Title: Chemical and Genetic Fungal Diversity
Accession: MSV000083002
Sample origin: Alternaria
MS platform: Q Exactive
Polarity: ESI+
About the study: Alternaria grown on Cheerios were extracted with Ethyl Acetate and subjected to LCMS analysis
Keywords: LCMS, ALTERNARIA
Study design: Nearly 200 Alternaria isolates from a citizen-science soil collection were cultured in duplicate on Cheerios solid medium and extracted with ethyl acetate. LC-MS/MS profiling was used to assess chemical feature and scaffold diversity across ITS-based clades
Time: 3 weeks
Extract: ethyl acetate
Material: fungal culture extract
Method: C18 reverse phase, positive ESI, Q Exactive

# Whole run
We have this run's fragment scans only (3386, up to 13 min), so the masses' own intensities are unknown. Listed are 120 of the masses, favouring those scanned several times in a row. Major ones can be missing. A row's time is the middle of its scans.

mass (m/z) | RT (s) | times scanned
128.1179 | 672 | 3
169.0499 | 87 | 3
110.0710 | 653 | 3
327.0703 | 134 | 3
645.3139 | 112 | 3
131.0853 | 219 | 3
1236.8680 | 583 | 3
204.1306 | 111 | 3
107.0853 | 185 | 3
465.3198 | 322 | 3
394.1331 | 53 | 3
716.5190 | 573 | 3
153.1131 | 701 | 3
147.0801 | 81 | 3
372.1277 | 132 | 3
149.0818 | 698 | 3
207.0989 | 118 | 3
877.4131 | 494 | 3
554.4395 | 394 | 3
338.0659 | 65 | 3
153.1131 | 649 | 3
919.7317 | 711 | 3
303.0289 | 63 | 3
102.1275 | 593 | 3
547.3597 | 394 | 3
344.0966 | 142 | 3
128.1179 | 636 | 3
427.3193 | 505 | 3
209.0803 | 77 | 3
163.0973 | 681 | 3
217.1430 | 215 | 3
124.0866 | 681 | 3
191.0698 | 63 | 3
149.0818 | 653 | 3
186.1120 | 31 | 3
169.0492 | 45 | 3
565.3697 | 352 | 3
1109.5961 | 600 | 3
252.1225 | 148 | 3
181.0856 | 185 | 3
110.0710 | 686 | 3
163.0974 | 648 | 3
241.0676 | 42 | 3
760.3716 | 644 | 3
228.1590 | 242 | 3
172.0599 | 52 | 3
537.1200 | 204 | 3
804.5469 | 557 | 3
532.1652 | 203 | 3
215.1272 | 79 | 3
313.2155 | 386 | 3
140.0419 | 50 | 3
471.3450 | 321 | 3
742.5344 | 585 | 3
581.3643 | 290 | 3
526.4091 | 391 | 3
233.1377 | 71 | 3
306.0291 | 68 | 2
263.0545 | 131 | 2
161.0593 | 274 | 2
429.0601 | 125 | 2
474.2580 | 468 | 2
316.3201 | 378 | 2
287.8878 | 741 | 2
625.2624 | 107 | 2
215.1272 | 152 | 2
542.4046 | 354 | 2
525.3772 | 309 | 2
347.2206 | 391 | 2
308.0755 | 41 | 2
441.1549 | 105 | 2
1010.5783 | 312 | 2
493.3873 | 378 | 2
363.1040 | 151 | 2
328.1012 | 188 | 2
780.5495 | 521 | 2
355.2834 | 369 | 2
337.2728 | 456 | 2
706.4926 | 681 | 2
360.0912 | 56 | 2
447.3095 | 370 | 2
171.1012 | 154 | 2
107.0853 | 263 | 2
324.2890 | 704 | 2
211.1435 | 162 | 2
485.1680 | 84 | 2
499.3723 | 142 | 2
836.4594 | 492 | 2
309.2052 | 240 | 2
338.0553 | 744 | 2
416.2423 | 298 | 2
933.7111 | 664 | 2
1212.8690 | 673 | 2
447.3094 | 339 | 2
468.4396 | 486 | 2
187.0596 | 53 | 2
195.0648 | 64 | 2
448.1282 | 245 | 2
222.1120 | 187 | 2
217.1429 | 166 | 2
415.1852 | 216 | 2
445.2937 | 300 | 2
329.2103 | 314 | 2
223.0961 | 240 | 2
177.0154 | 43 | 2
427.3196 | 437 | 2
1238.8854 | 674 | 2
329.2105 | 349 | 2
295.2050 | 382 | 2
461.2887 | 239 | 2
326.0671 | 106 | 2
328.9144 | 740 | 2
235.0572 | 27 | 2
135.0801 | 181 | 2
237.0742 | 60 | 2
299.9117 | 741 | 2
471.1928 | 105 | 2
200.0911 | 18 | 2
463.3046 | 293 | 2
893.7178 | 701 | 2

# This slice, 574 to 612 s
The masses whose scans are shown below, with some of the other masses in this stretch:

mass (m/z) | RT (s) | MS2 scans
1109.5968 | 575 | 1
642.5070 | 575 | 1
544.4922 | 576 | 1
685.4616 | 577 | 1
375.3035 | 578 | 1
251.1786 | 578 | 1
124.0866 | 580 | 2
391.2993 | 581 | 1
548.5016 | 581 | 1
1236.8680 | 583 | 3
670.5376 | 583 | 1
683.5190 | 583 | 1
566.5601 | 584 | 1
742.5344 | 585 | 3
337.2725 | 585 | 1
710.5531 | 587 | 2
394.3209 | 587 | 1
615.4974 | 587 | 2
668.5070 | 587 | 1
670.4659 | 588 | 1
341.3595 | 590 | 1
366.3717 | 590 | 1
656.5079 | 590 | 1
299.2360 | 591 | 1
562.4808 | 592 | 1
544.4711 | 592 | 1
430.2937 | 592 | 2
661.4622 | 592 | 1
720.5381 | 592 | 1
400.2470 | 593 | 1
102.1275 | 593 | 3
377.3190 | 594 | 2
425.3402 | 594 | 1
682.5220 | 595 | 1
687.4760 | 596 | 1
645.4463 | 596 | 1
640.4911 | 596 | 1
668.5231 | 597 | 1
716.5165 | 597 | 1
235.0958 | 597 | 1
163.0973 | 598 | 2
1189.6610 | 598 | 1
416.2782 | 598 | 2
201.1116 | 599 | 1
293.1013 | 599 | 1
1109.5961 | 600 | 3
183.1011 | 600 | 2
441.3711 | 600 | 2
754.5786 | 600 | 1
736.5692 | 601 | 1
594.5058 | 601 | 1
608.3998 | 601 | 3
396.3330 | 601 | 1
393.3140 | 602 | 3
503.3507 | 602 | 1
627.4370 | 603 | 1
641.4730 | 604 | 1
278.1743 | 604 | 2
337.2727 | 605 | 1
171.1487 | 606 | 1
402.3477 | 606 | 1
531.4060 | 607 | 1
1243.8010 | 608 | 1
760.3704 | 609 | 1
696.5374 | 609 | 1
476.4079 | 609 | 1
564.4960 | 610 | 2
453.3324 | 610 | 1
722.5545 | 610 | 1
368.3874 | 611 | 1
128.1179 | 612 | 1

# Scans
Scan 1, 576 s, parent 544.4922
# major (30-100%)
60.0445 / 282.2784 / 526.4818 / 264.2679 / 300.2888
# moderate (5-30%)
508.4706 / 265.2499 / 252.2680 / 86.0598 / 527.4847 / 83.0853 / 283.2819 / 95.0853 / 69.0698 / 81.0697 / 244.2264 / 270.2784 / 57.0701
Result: A weak lead: Cer 32:0;O4, C32H65NO5, [M+H]+.
Peaks:
m/z 57.0701 C4H9+
m/z 60.0445 C2H6NO+
m/z 69.0698 C5H9+
m/z 81.0697 C6H9+
m/z 83.0853 C6H11+
m/z 86.0598 C4H8NO+
m/z 95.0853 C7H11+
m/z 244.2264 C14H30NO2+
m/z 252.2680 C17H34N+
m/z 264.2679 C18H34N+
m/z 270.2784 C17H36NO+
m/z 282.2784 C18H36NO+
m/z 300.2888 C18H38NO2+
m/z 508.4706 C32H62NO3+
m/z 526.4818 C32H64NO4+

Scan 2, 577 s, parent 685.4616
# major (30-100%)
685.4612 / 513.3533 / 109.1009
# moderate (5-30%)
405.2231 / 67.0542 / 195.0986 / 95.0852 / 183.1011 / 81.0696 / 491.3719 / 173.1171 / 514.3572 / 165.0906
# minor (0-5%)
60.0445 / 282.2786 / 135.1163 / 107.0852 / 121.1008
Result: Ion formula probably C39H66NaO8+.
Peaks:
m/z 67.0542 C5H7+
m/z 81.0696 C6H9+
m/z 95.0852 C7H11+
m/z 107.0852 C8H11+
m/z 109.1009 C8H13+
m/z 135.1163 C10H15+
m/z 165.0906 C10H13O2+
m/z 173.1171 C9H17O3+
m/z 183.1011 C10H15O3+
m/z 195.0986 C9H16NaO3+
m/z 405.2231 C21H34NaO6+
m/z 491.3719 C30H51O5+
m/z 513.3533 C30H50NaO5+
m/z 685.4612 C39H66NaO8+ (precursor)

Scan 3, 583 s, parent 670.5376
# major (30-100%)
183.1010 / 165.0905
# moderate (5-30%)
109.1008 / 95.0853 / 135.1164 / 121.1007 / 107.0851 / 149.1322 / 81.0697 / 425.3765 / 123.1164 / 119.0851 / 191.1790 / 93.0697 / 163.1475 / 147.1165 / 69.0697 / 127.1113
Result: Tentative formulas, best first: C42H72NO5+, score 0.82. The first would be C42H68O5 as [M+NH4]+. Under C42H72NO5+: fragment formulas: 425.3765 C30H49O+, 191.1790 C14H23+, 183.1010 C10H15O3+, 165.0905 C10H13O2+, 163.1475 C12H19+, 149.1322 C11H17+, 147.1165 C11H15+, 135.1164 C10H15+, 127.1113 C8H15O+, 123.1164 C9H15+, 119.0851 C9H11+, 109.1008 C8H13+, 107.0851 C8H11+, 95.0853 C7H11+, 93.0697 C7H9+, 81.0697 C6H9+, 69.0697 C5H9+.

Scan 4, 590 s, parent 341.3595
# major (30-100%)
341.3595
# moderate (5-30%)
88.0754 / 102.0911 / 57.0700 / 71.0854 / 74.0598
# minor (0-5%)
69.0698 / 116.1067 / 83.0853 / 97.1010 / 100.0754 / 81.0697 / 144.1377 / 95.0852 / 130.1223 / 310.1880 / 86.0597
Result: Low-mass fragments fit 130.1223 C7H16NO+, 116.1067 C6H14NO+, 102.0911 C5H12NO+, 100.0754 C5H10NO+, 97.1010 C7H13+, 95.0852 C7H11+, 88.0754 C4H10NO+, 83.0853 C6H11+, 81.0697 C6H9+, 74.0598 C3H8NO+, 71.0854 C5H11+, 69.0698 C5H9+, 57.0700 C4H9+.

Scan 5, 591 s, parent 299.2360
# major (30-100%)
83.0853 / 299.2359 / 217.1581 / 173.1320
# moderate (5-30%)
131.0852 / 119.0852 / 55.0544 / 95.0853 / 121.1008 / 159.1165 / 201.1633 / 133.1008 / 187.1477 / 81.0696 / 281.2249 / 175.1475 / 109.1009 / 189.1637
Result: The ion is C21H31O+.
Peaks:
m/z 55.0544 C4H7+
m/z 81.0696 C6H9+
m/z 83.0853 C6H11+
m/z 95.0853 C7H11+
m/z 109.1009 C8H13+
m/z 119.0852 C9H11+
m/z 131.0852 C10H11+
m/z 133.1008 C10H13+
m/z 159.1165 C12H15+
m/z 173.1320 C13H17+
m/z 175.1475 C13H19+
m/z 187.1477 C14H19+
m/z 189.1637 C14H21+
m/z 201.1633 C15H21+
m/z 217.1581 C15H21O+
m/z 281.2249 C21H29+
m/z 299.2359 C21H31O+ (precursor)

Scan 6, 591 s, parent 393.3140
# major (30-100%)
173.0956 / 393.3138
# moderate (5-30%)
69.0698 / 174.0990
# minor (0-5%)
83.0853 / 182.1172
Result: Likely formula C28H40O ([M+H]+, ion C28H41O+). Likely class: Steroids and steroid derivatives.
Peaks:
m/z 69.0698 C5H9+
m/z 83.0853 C6H11+
m/z 173.0956 C12H13O+
m/z 393.3138 C28H41O+ (precursor)

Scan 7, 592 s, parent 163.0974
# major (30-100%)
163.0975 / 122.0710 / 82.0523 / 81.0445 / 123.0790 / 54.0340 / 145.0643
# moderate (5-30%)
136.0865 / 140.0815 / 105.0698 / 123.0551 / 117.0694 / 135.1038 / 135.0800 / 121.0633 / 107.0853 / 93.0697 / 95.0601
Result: The ion is C8H11N4+.
Peaks:
m/z 54.0340 C3H4N+
m/z 81.0445 C4H5N2+
m/z 95.0601 C5H7N2+
m/z 121.0633 C6H7N3+•
m/z 122.0710 C6H8N3+
m/z 123.0790 C6H9N3+•
m/z 136.0865 C7H10N3+
m/z 163.0975 C8H11N4+ (precursor)

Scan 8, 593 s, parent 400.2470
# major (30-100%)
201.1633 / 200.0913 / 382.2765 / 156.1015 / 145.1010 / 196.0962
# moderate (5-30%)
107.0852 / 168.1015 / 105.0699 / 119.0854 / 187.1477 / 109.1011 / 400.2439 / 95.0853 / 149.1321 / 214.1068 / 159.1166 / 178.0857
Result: Likely formula C24H33NO4 ([M+H]+, ion C24H34NO4+).
Peaks:
m/z 95.0853 C7H11+
m/z 105.0699 C8H9+
m/z 107.0852 C8H11+
m/z 109.1011 C8H13+
m/z 119.0854 C9H11+
m/z 145.1010 C11H13+
m/z 149.1321 C11H17+
m/z 156.1015 C8H14NO2+
m/z 159.1166 C12H15+
m/z 168.1015 C9H14NO2+
m/z 178.0857 C10H12NO2+
m/z 187.1477 C14H19+
m/z 196.0962 C10H14NO3+
m/z 200.0913 C9H14NO4+
m/z 201.1633 C15H21+
m/z 214.1068 C10H16NO4+
m/z 400.2439 C24H34NO4+ (precursor)
Candidates for C24H33NO4 [M+H]+, with the chance of each:
CC=CC=CC1C=CC2CC(C)CCC2C1(C)C(=O)C1C(=O)NC(C(C)O)C1=O (0.17)
CC=CC=CC1C=CC2CC(C)CCC2C1(C)C(=O)C1=C(O)C(CO)N(C)C1=O (in silico) (0.07)
none of these (0.76)

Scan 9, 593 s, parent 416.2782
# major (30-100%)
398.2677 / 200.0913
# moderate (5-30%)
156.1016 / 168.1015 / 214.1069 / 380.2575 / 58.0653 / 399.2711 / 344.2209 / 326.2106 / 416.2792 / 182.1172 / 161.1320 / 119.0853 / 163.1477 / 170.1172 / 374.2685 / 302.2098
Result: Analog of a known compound (CCC(C)c1c(O)c(C(=O)C2C3C(C)CC(C)CC3C=CC2C2(C)OC2C)c(O)n1C); mass difference -14.0157, -CH2. Likely C25H37NO4, observed as [M+H]+. Suggests one CH2 fewer (demethylated form or lower homolog). The formula is firmer than the structure.
Peaks:
m/z 119.0853 C9H11+
m/z 156.1016 C8H14NO2+
m/z 161.1320 C12H17+
m/z 163.1477 C12H19+
m/z 168.1015 C9H14NO2+
m/z 170.1172 C9H16NO2+
m/z 182.1172 C10H16NO2+
m/z 200.0913 C9H14NO4+
m/z 214.1069 C10H16NO4+
m/z 302.2098 C19H28NO2+
m/z 326.2106 C21H28NO2+
m/z 344.2209 C21H30NO3+
m/z 374.2685 C23H36NO3+
m/z 380.2575 C25H34NO2+
m/z 398.2677 C25H36NO3+
m/z 416.2792 C25H38NO4+ (precursor)

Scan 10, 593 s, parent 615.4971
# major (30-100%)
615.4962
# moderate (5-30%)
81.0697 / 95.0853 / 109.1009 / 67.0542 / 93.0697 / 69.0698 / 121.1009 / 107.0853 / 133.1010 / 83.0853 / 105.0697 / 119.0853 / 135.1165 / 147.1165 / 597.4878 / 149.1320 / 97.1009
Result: The ion is C39H67O5+. Likely class: Glycerolipids.
Peaks:
m/z 67.0542 C5H7+
m/z 69.0698 C5H9+
m/z 81.0697 C6H9+
m/z 83.0853 C6H11+
m/z 93.0697 C7H9+
m/z 95.0853 C7H11+
m/z 97.1009 C7H13+
m/z 105.0697 C8H9+
m/z 107.0853 C8H11+
m/z 109.1009 C8H13+
m/z 119.0853 C9H11+
m/z 133.1010 C10H13+
m/z 135.1165 C10H15+
m/z 147.1165 C11H15+
m/z 149.1320 C11H17+
m/z 597.4878 C39H65O4+
m/z 615.4962 C39H67O5+ (precursor)

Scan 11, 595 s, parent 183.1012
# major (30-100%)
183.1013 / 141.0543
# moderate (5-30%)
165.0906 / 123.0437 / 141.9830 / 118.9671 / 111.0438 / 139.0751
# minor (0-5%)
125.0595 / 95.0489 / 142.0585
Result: The ion is C10H15O3+.
Peaks:
m/z 95.0489 C6H7O+
m/z 111.0438 C6H7O2+
m/z 123.0437 C7H7O2+
m/z 125.0595 C7H9O2+
m/z 139.0751 C8H11O2+
m/z 141.0543 C7H9O3+
m/z 165.0906 C10H13O2+
m/z 183.1013 C10H15O3+ (precursor)

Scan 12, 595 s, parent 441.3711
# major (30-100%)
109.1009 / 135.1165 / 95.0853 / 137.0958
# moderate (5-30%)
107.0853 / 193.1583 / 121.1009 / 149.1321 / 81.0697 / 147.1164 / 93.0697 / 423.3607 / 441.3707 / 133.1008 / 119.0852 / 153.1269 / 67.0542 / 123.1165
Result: Likely formula C30H48O2 ([M+H]+, ion C30H49O2+). Likely class: Prenol lipids.
Peaks:
m/z 67.0542 C5H7+
m/z 81.0697 C6H9+
m/z 93.0697 C7H9+
m/z 95.0853 C7H11+
m/z 107.0853 C8H11+
m/z 109.1009 C8H13+
m/z 119.0852 C9H11+
m/z 123.1165 C9H15+
m/z 133.1008 C10H13+
m/z 135.1165 C10H15+
m/z 137.0958 C9H13O+
m/z 147.1164 C11H15+
m/z 149.1321 C11H17+
m/z 153.1269 C10H17O+
m/z 193.1583 C13H21O+
m/z 423.3607 C30H47O+
m/z 441.3707 C30H49O2+ (precursor)

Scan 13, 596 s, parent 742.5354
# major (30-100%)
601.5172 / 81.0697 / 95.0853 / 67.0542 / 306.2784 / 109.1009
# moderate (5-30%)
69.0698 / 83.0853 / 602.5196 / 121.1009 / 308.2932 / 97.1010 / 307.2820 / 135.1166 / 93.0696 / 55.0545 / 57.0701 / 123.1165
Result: Lipid: PE 36:3 (C41H76NO8P, [M+H]+). Sum composition; the individual chains are not resolved.
Peaks:
m/z 55.0545 C4H7+
m/z 57.0701 C4H9+
m/z 67.0542 C5H7+
m/z 69.0698 C5H9+
m/z 81.0697 C6H9+
m/z 83.0853 C6H11+
m/z 93.0696 C7H9+
m/z 95.0853 C7H11+
m/z 97.1010 C7H13+
m/z 109.1009 C8H13+
m/z 123.1165 C9H15+
m/z 135.1166 C10H15+
m/z 306.2784 C20H36NO+
m/z 308.2932 C20H38NO+
m/z 601.5172 C39H69O4+

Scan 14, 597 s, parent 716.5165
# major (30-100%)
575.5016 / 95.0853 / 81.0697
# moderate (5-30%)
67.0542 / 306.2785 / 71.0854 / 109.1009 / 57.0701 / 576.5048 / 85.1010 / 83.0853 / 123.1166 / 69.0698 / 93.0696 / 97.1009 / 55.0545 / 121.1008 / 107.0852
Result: Likely formula C39H74NO8P ([M+H]+, ion C39H75NO8P+). Likely class: Glycerophospholipids.
Peaks:
m/z 55.0545 C4H7+
m/z 57.0701 C4H9+
m/z 67.0542 C5H7+
m/z 69.0698 C5H9+
m/z 71.0854 C5H11+
m/z 81.0697 C6H9+
m/z 83.0853 C6H11+
m/z 85.1010 C6H13+
m/z 93.0696 C7H9+
m/z 95.0853 C7H11+
m/z 97.1009 C7H13+
m/z 107.0852 C8H11+
m/z 109.1009 C8H13+
m/z 123.1166 C9H15+
m/z 306.2785 C20H36NO+
m/z 575.5016 C37H67O4+

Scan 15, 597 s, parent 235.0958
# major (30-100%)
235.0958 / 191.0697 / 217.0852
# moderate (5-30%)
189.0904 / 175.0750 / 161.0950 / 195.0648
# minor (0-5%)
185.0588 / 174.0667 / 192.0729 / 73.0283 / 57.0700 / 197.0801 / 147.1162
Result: The ion is C13H15O4+.
Peaks:
m/z 57.0700 C4H9+
m/z 73.0283 C3H5O2+
m/z 147.1162 C11H15+
m/z 161.0950 C11H13O+
m/z 175.0750 C11H11O2+
m/z 185.0588 C12H9O2+
m/z 189.0904 C12H13O2+
m/z 191.0697 C11H11O3+
m/z 195.0648 C10H11O4+
m/z 197.0801 C10H13O4+
m/z 217.0852 C13H13O3+
m/z 235.0958 C13H15O4+ (precursor)

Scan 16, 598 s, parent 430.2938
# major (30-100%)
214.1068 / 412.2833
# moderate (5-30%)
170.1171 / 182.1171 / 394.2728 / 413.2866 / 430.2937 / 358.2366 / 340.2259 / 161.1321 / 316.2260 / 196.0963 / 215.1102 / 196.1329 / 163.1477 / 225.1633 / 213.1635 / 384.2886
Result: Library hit: C12C(C)CC(C)CC1C=CC(C1(C)OC1C)C2C(=O)c1c(O)c(C(C)CC)n(C)c1O; C26H39NO4; [M+H]+. Isomers are not excluded.
Peaks:
m/z 161.1321 C12H17+
m/z 163.1477 C12H19+
m/z 170.1171 C9H16NO2+ from *c1c(O)c(C(C)CC)n(C)c1O
m/z 182.1171 C10H16NO2+
m/z 196.0963 C10H14NO3+ from *C(=O)c1c(O)c(C(C)CC)n(C)c1O
m/z 196.1329 C11H18NO2+
m/z 213.1635 C16H21+
m/z 214.1068 C10H16NO4+
m/z 225.1633 C17H21+
m/z 316.2260 C20H30NO2+
m/z 340.2259 C22H30NO2+
m/z 358.2366 C22H32NO3+ from *C1C=CC2CC(C)CC(C)C2C1C(=O)c1c(O)c(C(C)CC)n(C)c1O
m/z 384.2886 C25H38NO2+
m/z 394.2728 C26H36NO2+
m/z 412.2833 C26H38NO3+
m/z 430.2937 C26H40NO4+ (precursor)

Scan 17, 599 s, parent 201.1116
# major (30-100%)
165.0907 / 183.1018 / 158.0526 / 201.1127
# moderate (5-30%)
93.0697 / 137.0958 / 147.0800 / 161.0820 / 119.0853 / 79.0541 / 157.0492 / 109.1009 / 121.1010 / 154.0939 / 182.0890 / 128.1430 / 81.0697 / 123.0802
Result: Likely formula C10H16O4 ([M+H]+, ion C10H17O4+).
Peaks:
m/z 79.0541 C6H7+
m/z 81.0697 C6H9+
m/z 93.0697 C7H9+
m/z 109.1009 C8H13+
m/z 119.0853 C9H11+
m/z 123.0802 C8H11O+
m/z 137.0958 C9H13O+
m/z 147.0800 C10H11O+
m/z 157.0492 C7H9O4+
m/z 165.0907 C10H13O2+
m/z 183.1018 C10H15O3+
m/z 201.1127 C10H17O4+ (precursor)

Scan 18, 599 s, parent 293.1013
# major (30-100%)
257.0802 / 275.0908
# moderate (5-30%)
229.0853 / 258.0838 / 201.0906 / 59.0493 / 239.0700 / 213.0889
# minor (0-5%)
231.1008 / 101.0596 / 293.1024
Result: [M+H]+ of Altenuene (C15H16O6); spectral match. COc1cc(O)c2c(c1)C1=CC(O)C(O)CC1(C)OC2=O.
Peaks:
m/z 201.0906 C13H13O2+
m/z 229.0853 C14H13O3+
m/z 231.1008 C14H15O3+
m/z 239.0700 C15H11O3+
m/z 257.0802 C15H13O4+
m/z 275.0908 C15H15O5+
m/z 293.1024 C15H17O6+ (precursor)

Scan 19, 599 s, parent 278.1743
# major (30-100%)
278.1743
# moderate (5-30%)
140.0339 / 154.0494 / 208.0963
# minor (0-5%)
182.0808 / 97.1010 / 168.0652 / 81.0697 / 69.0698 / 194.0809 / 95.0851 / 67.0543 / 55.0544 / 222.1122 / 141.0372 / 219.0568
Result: Likely formula C16H23NO3 ([M+H]+, ion C16H24NO3+).
Peaks:
m/z 55.0544 C4H7+
m/z 67.0543 C5H7+
m/z 69.0698 C5H9+
m/z 81.0697 C6H9+
m/z 95.0851 C7H11+
m/z 97.1010 C7H13+
m/z 140.0339 C6H6NO3+
m/z 154.0494 C7H8NO3+
m/z 168.0652 C8H10NO3+
m/z 182.0808 C9H12NO3+
m/z 194.0809 C10H12NO3+
m/z 208.0963 C11H14NO3+
m/z 222.1122 C12H16NO3+
m/z 278.1743 C16H24NO3+ (precursor)
Candidates for C16H23NO3 [M+H]+, with the chance of each:
Cordypyridone B, C=CC1(C)CC(C)CC(C)C1c1c(O)ccn(O)c1=O (0.33)
CC1CC(C)C2c3c(ccn(O)c3=O)OC(C)C2(C)C1 (0.16)
C=CCC1CC(C)CC(C)C1c1c(O)ccn(O)c1=O (0.12)
Hypocrellutin A, CC1CC(C)C2c3c(ccn(O)c3=O)OC(C)(C1)C2C (0.10)
none of these (0.29)

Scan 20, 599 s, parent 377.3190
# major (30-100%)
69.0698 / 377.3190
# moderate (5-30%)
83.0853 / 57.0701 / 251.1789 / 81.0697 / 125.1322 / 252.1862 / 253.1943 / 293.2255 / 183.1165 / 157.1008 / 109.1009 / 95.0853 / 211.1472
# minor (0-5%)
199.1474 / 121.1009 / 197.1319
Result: The ion is C28H41+. Likely class: Steroids and steroid derivatives.
Peaks:
m/z 57.0701 C4H9+
m/z 69.0698 C5H9+
m/z 81.0697 C6H9+
m/z 83.0853 C6H11+
m/z 95.0853 C7H11+
m/z 109.1009 C8H13+
m/z 125.1322 C9H17+
m/z 157.1008 C12H13+
m/z 183.1165 C14H15+
m/z 197.1319 C15H17+
m/z 199.1474 C15H19+
m/z 211.1472 C16H19+
m/z 251.1789 C19H23+
m/z 252.1862 C19H24+•
m/z 253.1943 C19H25+
m/z 293.2255 C22H29+
m/z 377.3190 C28H41+ (precursor)

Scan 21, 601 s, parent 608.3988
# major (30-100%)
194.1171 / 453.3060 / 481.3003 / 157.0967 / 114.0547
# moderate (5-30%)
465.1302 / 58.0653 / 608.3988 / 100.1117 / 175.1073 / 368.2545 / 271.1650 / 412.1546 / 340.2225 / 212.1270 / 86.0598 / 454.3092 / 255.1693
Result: Likely formula C31H53N5O7 ([M+H]+, ion C31H54N5O7+). Likely class: Peptidomimetics.
Peaks:
m/z 58.0653 C3H8N+
m/z 86.0598 C4H8NO+
m/z 100.1117 C6H14N+
m/z 114.0547 C5H8NO2+
m/z 157.0967 C7H13N2O2+
m/z 175.1073 C7H15N2O3+
m/z 194.1171 C11H16NO2+
m/z 212.1270 C11H18NO3+
m/z 255.1693 C13H23N2O3+
m/z 271.1650 C13H23N2O4+
m/z 340.2225 C17H30N3O4+
m/z 453.3060 C23H41N4O5+
m/z 481.3003 C24H41N4O6+
m/z 608.3988 C31H54N5O7+ (precursor)
Candidates for C31H53N5O7 [M+H]+, with the chance of each:
CCC(C)C1NC(=O)C2CCCN2C(=O)C(C(C)CC)OC(=O)CCNC(=O)C(C)N(C)C(=O)C(C(C)CC)N(C)C1=O (0.07)
CCC(C)C1N=C(O)C2CCCN2C(=O)C(CC(C)C)OC(=O)CCN=C(O)C(C)N(C)C(=O)C(C(C)CC)N(C)C1=O (0.06)
none of these (0.87)

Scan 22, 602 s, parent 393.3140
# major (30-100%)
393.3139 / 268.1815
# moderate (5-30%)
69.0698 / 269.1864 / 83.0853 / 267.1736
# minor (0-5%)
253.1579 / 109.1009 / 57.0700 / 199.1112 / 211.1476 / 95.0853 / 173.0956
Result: The ion is C28H41O+.
Peaks:
m/z 57.0700 C4H9+
m/z 69.0698 C5H9+
m/z 83.0853 C6H11+
m/z 95.0853 C7H11+
m/z 109.1009 C8H13+
m/z 173.0956 C12H13O+
m/z 199.1112 C14H15O+
m/z 211.1476 C16H19+
m/z 253.1579 C18H21O+
m/z 267.1736 C19H23O+
m/z 268.1815 C19H24O+•
m/z 393.3139 C28H41O+ (precursor)

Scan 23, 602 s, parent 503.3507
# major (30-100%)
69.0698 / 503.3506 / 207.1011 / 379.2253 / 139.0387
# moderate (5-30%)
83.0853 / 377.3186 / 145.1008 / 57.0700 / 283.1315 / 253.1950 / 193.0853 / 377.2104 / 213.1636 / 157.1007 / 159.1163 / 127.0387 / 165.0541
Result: Tentative formulas, best first: C34H47O3+, score 0.87. Under C34H47O3+: peaks explained: 379.2253 C25H31O3+, 377.3186 C28H41+, 377.2104 C25H29O3+, 283.1315 C18H19O3+, 253.1950 C19H25+, 213.1636 C16H21+, 207.1011 C12H15O3+, 193.0853 C11H13O3+, 165.0541 C9H9O3+, 159.1163 C12H15+, 157.1007 C12H13+, 145.1008 C11H13+, 139.0387 C7H7O3+, 127.0387 C6H7O3+, 83.0853 C6H11+, 69.0698 C5H9+, 57.0700 C4H9+.

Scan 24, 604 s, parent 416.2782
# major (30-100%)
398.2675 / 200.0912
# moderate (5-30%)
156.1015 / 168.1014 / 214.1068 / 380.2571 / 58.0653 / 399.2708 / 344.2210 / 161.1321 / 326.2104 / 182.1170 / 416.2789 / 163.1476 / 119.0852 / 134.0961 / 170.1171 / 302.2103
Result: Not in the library, but it fragments like a known compound (CCC(C)c1c(O)c(C(=O)C2C3C(C)CC(C)CC3C=CC2C2(C)OC2C)c(O)n1C) offset by -14.0157 = -CH2. Formula C25H37NO4, [M+H]+. Most simply one CH2 fewer (demethylated form or lower homolog), position undetermined. Treat the relationship as a lead only.
Peaks:
m/z 119.0852 C9H11+
m/z 156.1015 C8H14NO2+
m/z 161.1321 C12H17+
m/z 163.1476 C12H19+
m/z 168.1014 C9H14NO2+
m/z 170.1171 C9H16NO2+
m/z 182.1170 C10H16NO2+
m/z 200.0912 C9H14NO4+
m/z 214.1068 C10H16NO4+
m/z 302.2103 C19H28NO2+
m/z 326.2104 C21H28NO2+
m/z 344.2210 C21H30NO3+
m/z 380.2571 C25H34NO2+
m/z 398.2675 C25H36NO3+
m/z 416.2789 C25H38NO4+ (precursor)

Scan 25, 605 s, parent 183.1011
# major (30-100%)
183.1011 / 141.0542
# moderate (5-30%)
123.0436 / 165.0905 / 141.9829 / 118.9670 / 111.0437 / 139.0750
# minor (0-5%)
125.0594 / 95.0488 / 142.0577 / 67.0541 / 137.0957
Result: The ion is C10H15O3+.
Peaks:
m/z 67.0541 C5H7+
m/z 95.0488 C6H7O+
m/z 111.0437 C6H7O2+
m/z 123.0436 C7H7O2+
m/z 125.0594 C7H9O2+
m/z 137.0957 C9H13O+
m/z 139.0750 C8H11O2+
m/z 141.0542 C7H9O3+
m/z 165.0905 C10H13O2+
m/z 183.1011 C10H15O3+ (precursor)

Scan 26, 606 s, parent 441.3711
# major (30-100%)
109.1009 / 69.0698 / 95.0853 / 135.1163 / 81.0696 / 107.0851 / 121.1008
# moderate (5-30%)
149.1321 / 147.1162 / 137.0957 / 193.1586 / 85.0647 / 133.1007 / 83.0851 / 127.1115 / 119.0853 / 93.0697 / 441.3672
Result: The ion is C30H49O2+. Likely class: Prenol lipids.
Peaks:
m/z 69.0698 C5H9+
m/z 81.0696 C6H9+
m/z 83.0851 C6H11+
m/z 85.0647 C5H9O+
m/z 93.0697 C7H9+
m/z 95.0853 C7H11+
m/z 107.0851 C8H11+
m/z 109.1009 C8H13+
m/z 119.0853 C9H11+
m/z 127.1115 C8H15O+
m/z 133.1007 C10H13+
m/z 135.1163 C10H15+
m/z 137.0957 C9H13O+
m/z 147.1162 C11H15+
m/z 149.1321 C11H17+
m/z 193.1586 C13H21O+
m/z 441.3672 C30H49O2+ (precursor)

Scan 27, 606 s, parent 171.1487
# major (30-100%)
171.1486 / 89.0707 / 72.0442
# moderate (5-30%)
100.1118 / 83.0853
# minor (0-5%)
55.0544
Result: Likely formula C9H18N2O ([M+H]+, ion C9H19N2O+).
Peaks:
m/z 55.0544 C4H7+
m/z 72.0442 C3H6NO+
m/z 83.0853 C6H11+
m/z 89.0707 C3H9N2O+
m/z 100.1118 C6H14N+
m/z 171.1486 C9H19N2O+ (precursor)
Candidates for C9H18N2O [M+H]+, with the chance of each:
3-Cyclohexyl-1,1-dimethylurea, CN(C)C(=O)NC1CCCCC1 (0.28)
none of these (0.72)

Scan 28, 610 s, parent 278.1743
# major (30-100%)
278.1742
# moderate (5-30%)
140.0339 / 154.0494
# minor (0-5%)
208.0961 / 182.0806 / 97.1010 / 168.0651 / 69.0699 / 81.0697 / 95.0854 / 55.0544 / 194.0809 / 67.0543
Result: Likely formula C16H23NO3 ([M+H]+, ion C16H24NO3+).
Peaks:
m/z 55.0544 C4H7+
m/z 67.0543 C5H7+
m/z 69.0699 C5H9+
m/z 81.0697 C6H9+
m/z 95.0854 C7H11+
m/z 97.1010 C7H13+
m/z 140.0339 C6H6NO3+
m/z 154.0494 C7H8NO3+
m/z 168.0651 C8H10NO3+
m/z 182.0806 C9H12NO3+
m/z 194.0809 C10H12NO3+
m/z 208.0961 C11H14NO3+
m/z 278.1742 C16H24NO3+ (precursor)
Candidates for C16H23NO3 [M+H]+, with the chance of each:
Cordypyridone B, C=CC1(C)CC(C)CC(C)C1c1c(O)ccn(O)c1=O (0.33)
CC1CC(C)C2c3c(ccn(O)c3=O)OC(C)C2(C)C1 (0.16)
C=CCC1CC(C)CC(C)C1c1c(O)ccn(O)c1=O (0.12)
Hypocrellutin A, CC1CC(C)C2c3c(ccn(O)c3=O)OC(C)(C1)C2C (0.10)
none of these (0.29)

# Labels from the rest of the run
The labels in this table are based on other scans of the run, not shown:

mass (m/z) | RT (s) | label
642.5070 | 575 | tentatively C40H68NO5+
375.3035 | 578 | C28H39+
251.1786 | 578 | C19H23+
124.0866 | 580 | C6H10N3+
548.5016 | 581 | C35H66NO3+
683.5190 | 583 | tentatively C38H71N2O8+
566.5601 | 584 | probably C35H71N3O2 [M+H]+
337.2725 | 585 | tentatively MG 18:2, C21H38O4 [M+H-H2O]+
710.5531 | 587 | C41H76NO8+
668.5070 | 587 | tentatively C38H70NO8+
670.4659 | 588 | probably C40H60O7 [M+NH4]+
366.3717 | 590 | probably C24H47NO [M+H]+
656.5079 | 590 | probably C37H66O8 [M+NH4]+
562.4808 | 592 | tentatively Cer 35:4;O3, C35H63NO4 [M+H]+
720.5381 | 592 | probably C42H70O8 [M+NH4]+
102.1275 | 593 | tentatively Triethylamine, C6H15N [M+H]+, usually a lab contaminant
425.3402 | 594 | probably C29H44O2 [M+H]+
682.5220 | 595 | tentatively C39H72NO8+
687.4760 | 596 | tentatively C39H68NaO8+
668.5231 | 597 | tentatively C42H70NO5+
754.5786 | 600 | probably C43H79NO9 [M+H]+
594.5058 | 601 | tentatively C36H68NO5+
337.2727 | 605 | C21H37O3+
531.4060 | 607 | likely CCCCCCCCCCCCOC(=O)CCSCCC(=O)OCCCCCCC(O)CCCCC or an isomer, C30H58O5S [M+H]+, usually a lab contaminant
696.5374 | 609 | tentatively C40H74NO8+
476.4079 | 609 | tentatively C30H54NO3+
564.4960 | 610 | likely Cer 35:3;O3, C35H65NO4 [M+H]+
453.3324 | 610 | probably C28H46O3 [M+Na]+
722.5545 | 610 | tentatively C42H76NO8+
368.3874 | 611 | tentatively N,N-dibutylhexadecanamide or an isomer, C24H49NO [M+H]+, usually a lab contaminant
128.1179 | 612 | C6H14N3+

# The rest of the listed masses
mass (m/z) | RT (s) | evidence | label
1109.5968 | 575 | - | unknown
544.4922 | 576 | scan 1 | tentatively Cer 32:0;O4, C32H65NO5 [M+H]+
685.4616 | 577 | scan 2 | tentatively C39H66NaO8+
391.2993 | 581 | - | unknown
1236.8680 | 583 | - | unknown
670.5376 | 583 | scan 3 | unknown
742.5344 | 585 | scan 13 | PE 36:3, C41H76NO8P [M+H]+
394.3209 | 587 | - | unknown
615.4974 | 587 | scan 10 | C39H67O5+
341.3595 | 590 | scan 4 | unknown
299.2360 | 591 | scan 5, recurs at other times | C21H31O+ (perhaps background, or a peak's tail)
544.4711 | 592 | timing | probably [M+H-H2O]+ of the molecule that gives 562.4808 (tentatively Cer 35:4;O3)
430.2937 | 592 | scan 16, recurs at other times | putatively CCC(C)c1c(O)c(C(=O)C2C3C(C)CC(C)CC3C=CC2C2(C)OC2C)c(O)n1C, C26H39NO4 [M+H]+ (perhaps background, or a peak's tail)
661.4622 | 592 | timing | probably [M+Na]+ of the molecule that gives 656.5079 (C37H66O8)
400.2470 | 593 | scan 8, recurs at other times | probably C24H33NO4 [M+H]+ (perhaps background, or a peak's tail)
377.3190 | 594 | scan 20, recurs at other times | C28H41+ (perhaps background, or a peak's tail)
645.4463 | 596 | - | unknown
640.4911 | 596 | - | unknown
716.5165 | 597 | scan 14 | probably C39H74NO8P [M+H]+
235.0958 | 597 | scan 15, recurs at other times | C13H15O4+ (perhaps background, or a peak's tail)
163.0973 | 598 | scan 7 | C8H11N4+
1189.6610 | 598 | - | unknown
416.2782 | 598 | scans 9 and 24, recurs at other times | probably C25H37NO4 [M+H]+ (perhaps background, or a peak's tail)
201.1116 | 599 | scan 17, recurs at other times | probably C10H16O4 [M+H]+ (perhaps background, or a peak's tail)
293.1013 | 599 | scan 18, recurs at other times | putatively Altenuene, C15H16O6 [M+H]+ (perhaps background, or a peak's tail)
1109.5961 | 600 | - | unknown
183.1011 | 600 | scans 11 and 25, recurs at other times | C10H15O3+ (perhaps background, or a peak's tail)
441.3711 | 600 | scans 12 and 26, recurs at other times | probably C30H48O2 [M+H]+ (perhaps background, or a peak's tail)
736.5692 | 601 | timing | probably [M+H-H2O]+ of the molecule that gives 754.5786 (C43H79NO9)
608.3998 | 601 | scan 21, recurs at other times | probably C31H53N5O7 [M+H]+ (perhaps background, or a peak's tail)
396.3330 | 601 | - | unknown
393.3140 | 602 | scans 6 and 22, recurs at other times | probably C28H40O [M+H]+ (perhaps background, or a peak's tail)
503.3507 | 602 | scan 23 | unknown
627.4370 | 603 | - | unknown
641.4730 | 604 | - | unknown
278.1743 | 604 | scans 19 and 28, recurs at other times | probably C16H23NO3 [M+H]+ (perhaps background, or a peak's tail)
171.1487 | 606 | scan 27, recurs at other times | probably C9H18N2O [M+H]+ (perhaps background, or a peak's tail)
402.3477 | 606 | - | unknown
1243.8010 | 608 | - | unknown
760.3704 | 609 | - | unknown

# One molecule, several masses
- At 590 s, 2 masses probably come from one molecule, C37H66O8: 656.5079 [M+NH4]+ and 661.4622 [M+Na]+.
- At 592 s, 2 masses probably come from one molecule, tentatively Cer 35:4;O3 (C35H63NO4): 562.4808 [M+H]+ and 544.4711 [M+H-H2O]+.
- At 600 s, 2 masses probably come from one molecule, C43H79NO9: 754.5786 [M+H]+ and 736.5692 [M+H-H2O]+.